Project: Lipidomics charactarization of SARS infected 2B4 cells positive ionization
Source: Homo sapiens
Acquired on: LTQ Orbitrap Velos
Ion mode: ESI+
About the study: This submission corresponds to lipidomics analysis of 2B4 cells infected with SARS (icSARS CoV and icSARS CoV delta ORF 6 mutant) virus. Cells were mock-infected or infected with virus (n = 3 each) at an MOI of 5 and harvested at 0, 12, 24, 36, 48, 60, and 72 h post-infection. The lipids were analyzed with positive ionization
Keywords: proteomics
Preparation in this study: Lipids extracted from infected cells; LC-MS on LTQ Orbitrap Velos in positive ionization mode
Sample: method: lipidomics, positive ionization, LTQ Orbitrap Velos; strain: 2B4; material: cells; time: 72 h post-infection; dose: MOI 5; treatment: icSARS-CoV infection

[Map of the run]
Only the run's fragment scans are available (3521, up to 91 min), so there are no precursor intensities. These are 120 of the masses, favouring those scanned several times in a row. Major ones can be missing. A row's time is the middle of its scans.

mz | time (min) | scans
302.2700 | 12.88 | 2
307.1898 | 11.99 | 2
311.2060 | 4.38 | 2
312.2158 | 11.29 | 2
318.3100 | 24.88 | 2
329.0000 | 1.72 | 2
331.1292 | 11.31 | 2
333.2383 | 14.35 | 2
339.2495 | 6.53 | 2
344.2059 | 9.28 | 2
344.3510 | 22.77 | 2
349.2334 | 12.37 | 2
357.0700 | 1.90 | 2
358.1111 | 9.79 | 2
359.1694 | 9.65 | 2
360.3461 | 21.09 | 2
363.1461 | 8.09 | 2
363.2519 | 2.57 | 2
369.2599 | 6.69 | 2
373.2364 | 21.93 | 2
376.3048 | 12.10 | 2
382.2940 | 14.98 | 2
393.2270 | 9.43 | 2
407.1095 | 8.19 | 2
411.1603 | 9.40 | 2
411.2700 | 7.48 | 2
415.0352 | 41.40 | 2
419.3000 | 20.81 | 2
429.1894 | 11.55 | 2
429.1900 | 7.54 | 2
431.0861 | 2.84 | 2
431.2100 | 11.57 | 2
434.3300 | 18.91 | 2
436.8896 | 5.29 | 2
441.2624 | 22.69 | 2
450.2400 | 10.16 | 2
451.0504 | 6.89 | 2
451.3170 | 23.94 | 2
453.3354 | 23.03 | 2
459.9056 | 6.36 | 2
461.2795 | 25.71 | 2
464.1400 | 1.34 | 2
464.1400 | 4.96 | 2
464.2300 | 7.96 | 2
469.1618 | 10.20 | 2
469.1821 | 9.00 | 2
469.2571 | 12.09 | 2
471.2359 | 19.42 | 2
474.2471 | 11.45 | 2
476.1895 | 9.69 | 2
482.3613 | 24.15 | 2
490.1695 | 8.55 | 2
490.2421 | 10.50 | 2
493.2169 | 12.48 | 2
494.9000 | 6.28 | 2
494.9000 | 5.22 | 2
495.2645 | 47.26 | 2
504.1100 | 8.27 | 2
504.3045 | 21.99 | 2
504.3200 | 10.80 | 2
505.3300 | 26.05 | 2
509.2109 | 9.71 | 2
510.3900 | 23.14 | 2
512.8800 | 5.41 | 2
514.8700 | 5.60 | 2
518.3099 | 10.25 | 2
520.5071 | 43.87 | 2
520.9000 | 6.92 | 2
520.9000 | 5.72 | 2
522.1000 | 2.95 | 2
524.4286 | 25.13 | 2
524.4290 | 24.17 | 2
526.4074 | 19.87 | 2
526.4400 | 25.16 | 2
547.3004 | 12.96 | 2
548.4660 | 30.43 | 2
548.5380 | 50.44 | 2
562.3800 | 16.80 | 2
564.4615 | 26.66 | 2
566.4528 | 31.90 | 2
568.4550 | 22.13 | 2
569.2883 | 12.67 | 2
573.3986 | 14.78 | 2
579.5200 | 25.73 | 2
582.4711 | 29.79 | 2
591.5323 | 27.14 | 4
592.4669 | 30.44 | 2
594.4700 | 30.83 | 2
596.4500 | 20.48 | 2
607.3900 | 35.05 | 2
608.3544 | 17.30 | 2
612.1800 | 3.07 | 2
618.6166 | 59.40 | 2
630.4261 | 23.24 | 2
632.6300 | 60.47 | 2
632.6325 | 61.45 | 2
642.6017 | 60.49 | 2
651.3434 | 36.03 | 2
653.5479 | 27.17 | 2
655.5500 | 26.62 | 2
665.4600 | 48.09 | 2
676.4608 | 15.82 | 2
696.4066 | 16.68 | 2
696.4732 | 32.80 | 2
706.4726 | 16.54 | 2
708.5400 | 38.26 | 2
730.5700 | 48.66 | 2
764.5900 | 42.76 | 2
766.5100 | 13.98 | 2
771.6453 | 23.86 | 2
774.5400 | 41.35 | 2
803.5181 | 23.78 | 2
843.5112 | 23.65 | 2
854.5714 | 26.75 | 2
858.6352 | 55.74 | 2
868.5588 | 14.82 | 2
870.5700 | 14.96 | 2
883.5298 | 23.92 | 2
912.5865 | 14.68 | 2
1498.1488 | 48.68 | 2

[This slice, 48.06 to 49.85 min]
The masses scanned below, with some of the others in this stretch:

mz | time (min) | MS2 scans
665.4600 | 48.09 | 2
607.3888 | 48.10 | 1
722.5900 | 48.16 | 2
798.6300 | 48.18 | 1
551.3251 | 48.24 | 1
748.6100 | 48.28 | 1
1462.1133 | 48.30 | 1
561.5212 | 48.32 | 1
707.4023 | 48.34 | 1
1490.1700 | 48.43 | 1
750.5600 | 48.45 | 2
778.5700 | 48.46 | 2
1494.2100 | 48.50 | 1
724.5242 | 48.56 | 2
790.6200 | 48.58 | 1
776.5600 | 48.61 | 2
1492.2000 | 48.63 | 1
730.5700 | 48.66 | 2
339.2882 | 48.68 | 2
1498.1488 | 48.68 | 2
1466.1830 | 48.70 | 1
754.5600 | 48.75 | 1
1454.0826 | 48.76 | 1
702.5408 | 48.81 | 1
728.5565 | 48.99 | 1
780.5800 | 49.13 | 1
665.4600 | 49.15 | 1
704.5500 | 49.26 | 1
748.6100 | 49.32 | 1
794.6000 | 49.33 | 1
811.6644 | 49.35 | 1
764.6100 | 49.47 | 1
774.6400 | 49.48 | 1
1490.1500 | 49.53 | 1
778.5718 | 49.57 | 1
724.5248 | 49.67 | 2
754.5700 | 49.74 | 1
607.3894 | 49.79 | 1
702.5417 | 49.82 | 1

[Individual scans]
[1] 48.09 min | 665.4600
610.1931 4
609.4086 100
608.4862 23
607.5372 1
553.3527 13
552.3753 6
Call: Tentative composition C42H64O4P+. What was isolated is the M+2 isotope of that ion.

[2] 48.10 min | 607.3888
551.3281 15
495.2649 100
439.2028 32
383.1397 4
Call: Neutral losses: C4H8 to 551.3281. Fragments: 551.3281 C34H48O4P+, 495.2649 C30H40O4P+, 439.2028 C26H32O4P+. Likely formula C38H55O4P ([M+H]+, ion C38H56O4P+). Likely class: Organic phosphoric acids and derivatives.
Candidates for C38H55O4P [M+H]+, with the chance of each:
CC(C)(C)c1ccc(OP(=O)(Oc2ccc(C(C)(C)C)cc2C(C)(C)C)Oc2ccc(C(C)(C)C)cc2C(C)(C)C)cc1 (in silico): 16%
(2-tert-butylphenyl) bis(2,4-ditert-butylphenyl) phosphate, CC(C)(C)c1ccc(OP(=O)(Oc2ccccc2C(C)(C)C)Oc2ccc(C(C)(C)C)cc2C(C)(C)C)c(C(C)(C)C)c1: 4%
not listed: 80%

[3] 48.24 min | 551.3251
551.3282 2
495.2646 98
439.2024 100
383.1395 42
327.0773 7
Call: Neutral losses: C4H8 to 495.2646. Fragment formulas: 495.2646 C30H40O4P+, 439.2024 C26H32O4P+, 383.1395 C22H24O4P+. Tentatively bis(2,4-ditert-butylphenyl) phenyl phosphate, CC(C)(C)c1ccc(OP(=O)(Oc2ccccc2)Oc2ccc(C(C)(C)C)cc2C(C)(C)C)c(C(C)(C)C)c1 or a related isomer (C34H47O4P, [M+H]+). Likely class: Organic phosphoric acids and derivatives.
Candidates for C34H47O4P [M+H]+, with the chance of each:
bis(2,4-ditert-butylphenyl) phenyl phosphate, CC(C)(C)c1ccc(OP(=O)(Oc2ccccc2)Oc2ccc(C(C)(C)C)cc2C(C)(C)C)c(C(C)(C)C)c1: 34%
not listed: 66%

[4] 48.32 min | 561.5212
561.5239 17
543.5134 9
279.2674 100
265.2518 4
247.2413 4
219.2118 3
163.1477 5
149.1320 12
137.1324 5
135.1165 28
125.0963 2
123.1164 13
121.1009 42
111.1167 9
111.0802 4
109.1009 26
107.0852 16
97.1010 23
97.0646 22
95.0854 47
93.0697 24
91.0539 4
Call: Assigned product ions: 279.2674 C19H35O+, 95.0854 C7H11+. Likely formula C37H68O3 ([M+H]+, ion C37H69O3+).

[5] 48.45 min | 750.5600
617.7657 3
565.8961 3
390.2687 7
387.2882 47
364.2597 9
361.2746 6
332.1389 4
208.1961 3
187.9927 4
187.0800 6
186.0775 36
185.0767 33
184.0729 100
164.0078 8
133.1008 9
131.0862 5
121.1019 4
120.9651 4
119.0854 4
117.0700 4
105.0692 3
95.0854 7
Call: Small ions: 133.1008 C10H13+, 95.0854 C7H11+.

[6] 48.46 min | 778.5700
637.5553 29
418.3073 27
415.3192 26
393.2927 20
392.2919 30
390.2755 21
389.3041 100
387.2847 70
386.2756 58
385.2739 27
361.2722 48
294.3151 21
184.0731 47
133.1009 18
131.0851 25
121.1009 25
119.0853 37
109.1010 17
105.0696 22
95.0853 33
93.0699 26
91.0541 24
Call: Fragments: 418.3073 C22H45NO4P+, 389.3041 C25H41O3+, 361.2722 C23H37O3+, 184.0731 C5H15NO4P+, 119.0853 C9H11+, 95.0853 C7H11+. Tentative composition C45H81NO7P+.

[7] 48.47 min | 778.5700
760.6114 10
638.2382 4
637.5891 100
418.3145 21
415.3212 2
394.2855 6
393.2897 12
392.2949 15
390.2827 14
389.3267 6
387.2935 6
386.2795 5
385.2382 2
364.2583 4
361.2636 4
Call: Tentative composition C45H81NO7P+. This scan alone may not settle the call.

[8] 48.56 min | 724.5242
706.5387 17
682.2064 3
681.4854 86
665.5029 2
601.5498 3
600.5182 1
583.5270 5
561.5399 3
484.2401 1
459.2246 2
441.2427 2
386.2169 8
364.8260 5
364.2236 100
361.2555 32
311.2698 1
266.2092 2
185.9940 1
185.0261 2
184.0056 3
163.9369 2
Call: Likely formula C39H76NO7P ([M+Na]+, ion C39H76NNaO7P+). Likely class: Glycerophospholipids. This scan alone may not settle the call.

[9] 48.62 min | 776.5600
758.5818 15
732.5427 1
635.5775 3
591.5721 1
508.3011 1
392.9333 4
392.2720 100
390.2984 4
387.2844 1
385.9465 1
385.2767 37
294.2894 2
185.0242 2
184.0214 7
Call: Tentative composition C45H79NO7P+.

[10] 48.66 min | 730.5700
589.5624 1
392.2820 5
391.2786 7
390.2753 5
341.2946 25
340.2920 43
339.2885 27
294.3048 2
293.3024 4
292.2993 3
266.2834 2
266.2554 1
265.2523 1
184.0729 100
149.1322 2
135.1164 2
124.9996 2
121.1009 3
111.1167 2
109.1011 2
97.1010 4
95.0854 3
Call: Fragments: 390.2753 C20H41NO4P+, 339.2885 C21H39O3+, 184.0729 C5H15NO4P+. The ion is best explained as C41H81NO7P+.

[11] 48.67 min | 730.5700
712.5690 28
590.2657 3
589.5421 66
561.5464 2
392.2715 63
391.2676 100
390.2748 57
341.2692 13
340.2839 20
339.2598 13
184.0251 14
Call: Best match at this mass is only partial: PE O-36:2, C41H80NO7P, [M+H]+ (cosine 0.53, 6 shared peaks).

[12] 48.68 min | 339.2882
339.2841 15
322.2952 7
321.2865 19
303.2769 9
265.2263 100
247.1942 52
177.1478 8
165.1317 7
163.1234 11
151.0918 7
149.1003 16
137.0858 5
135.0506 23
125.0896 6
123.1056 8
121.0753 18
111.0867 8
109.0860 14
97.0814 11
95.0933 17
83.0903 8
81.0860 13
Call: Composition C21H39O3+; not identified further. This scan alone may not settle the call. Some main peaks are unassigned, so the spectrum may be mixed.

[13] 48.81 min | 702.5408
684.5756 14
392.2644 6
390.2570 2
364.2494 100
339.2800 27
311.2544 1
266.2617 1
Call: Composition C39H77NO7P+; not identified further. Likely class: Glycerophospholipids. This scan alone may not settle the call.

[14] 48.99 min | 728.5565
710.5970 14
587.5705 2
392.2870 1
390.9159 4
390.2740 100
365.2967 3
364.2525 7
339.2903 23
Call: Assigned ions: 390.2740 C20H41NO4P+, 339.2903 C21H39O3+. Tentatively the lipid PE O-36:3 (C41H78NO7P, [M+H]+).

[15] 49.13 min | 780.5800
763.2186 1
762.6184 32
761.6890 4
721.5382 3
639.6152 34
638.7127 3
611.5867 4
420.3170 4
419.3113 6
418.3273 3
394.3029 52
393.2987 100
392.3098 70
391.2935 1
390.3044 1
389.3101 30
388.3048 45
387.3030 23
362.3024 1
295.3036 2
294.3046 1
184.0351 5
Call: Tentative composition C45H81NO7P+. What was isolated is the M+2 isotope of that ion.

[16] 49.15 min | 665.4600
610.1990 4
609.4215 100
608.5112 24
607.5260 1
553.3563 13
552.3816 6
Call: Tentatively Tris(2,4-di-tert-butylphenyl)phosphate, CC(C)(C)c1ccc(OP(=O)(Oc2ccc(C(C)(C)C)cc2C(C)(C)C)Oc2ccc(C(C)(C)C)cc2C(C)(C)C)c(C(C)(C)C)c1 (C42H63O4P, [M+H]+). What was isolated is the M+2 isotope of that ion.

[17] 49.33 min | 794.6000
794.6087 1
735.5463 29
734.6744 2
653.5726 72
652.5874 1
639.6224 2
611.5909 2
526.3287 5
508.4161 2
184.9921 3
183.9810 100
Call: Tentative composition C46H85NO7P+. This scan alone may not settle the call.

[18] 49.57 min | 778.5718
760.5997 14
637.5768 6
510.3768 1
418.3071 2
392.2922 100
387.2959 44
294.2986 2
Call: Composition C45H81NO7P+; not identified further. Likely class: Glycerophospholipids.

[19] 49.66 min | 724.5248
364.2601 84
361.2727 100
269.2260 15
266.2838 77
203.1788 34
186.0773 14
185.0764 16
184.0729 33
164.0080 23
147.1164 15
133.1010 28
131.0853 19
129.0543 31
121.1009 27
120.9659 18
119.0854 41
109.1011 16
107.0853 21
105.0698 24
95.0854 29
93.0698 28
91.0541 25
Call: Assigned ions: 364.2601 C18H39NO4P+, 361.2727 C23H37O3+, 266.2838 C18H36N+, 119.0854 C9H11+. Composition C41H75NO7P+; not identified further. Likely class: Glycerophospholipids.

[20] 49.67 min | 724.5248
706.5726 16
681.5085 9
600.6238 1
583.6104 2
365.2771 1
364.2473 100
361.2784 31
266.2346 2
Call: Composition C41H75NO7P+; not identified further. Likely class: Glycerophospholipids. This scan alone may not settle the call.

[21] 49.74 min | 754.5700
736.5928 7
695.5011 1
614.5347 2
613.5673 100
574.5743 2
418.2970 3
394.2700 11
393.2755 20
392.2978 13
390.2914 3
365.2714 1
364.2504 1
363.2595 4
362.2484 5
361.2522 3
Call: Tentative formulas, best first: C43H81NO7P+, score 0.38.

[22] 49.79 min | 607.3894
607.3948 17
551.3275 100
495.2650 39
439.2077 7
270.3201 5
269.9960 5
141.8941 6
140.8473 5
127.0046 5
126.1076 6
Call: Neutral losses: C4H8 to 551.3275. Peaks explained: 551.3275 C34H48O4P+, 495.2650 C30H40O4P+. Tentative composition C38H56O4P+.
Candidates for C38H55O4P [M+H]+, with the chance of each:
(2-tert-butylphenyl) bis(2,4-ditert-butylphenyl) phosphate, CC(C)(C)c1ccc(OP(=O)(Oc2ccccc2C(C)(C)C)Oc2ccc(C(C)(C)C)cc2C(C)(C)C)c(C(C)(C)C)c1: 27%
not listed: 73%

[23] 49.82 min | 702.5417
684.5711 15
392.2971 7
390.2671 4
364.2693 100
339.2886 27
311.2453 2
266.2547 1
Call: Tentative composition C39H77NO7P+.

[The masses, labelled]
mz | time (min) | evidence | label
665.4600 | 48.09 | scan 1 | perhaps an isotope peak of C42H64O4P+
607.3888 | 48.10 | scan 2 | probably C38H55O4P [M+H]+
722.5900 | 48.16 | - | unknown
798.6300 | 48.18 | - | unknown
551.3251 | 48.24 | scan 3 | tentatively bis(2,4-ditert-butylphenyl) phenyl phosphate or an isomer, C34H47O4P [M+H]+, usually a lab contaminant
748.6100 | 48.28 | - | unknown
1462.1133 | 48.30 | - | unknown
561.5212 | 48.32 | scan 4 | probably C37H68O3 [M+H]+
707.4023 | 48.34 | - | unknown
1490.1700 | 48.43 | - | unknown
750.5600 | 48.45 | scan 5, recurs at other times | unknown (perhaps background, or a peak's tail)
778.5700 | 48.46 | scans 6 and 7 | tentatively C45H81NO7P+
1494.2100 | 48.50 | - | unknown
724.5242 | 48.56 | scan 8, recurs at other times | probably C39H76NO7P [M+Na]+ (perhaps background, or a peak's tail)
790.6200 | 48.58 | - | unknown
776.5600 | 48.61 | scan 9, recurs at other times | tentatively C45H79NO7P+ (perhaps background, or a peak's tail)
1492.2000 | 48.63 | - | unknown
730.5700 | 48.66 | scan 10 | C41H81NO7P+
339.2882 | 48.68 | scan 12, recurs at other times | probably C21H39O3+ (the spectrum may be mixed) (perhaps background, or a peak's tail)
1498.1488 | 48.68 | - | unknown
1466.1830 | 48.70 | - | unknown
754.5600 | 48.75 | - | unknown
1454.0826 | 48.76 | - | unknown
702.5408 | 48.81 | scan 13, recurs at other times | probably C39H77NO7P+ (perhaps background, or a peak's tail)
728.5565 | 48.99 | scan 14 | tentatively PE O-36:3, C41H78NO7P [M+H]+
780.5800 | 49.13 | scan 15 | perhaps an isotope peak of C45H81NO7P+
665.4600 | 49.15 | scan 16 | perhaps an isotope peak of C42H64O4P+
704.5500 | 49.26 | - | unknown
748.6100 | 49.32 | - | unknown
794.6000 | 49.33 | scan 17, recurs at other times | tentatively C46H85NO7P+ (perhaps background, or a peak's tail)
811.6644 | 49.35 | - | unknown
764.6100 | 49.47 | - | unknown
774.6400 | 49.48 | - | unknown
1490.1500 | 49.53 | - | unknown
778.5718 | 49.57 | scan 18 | C45H81NO7P+
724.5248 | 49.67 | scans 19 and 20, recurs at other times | C41H75NO7P+ (perhaps background, or a peak's tail)
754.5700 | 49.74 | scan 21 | unknown
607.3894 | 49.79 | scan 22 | tentatively C38H56O4P+
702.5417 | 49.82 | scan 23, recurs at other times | tentatively C39H77NO7P+ (perhaps background, or a peak's tail)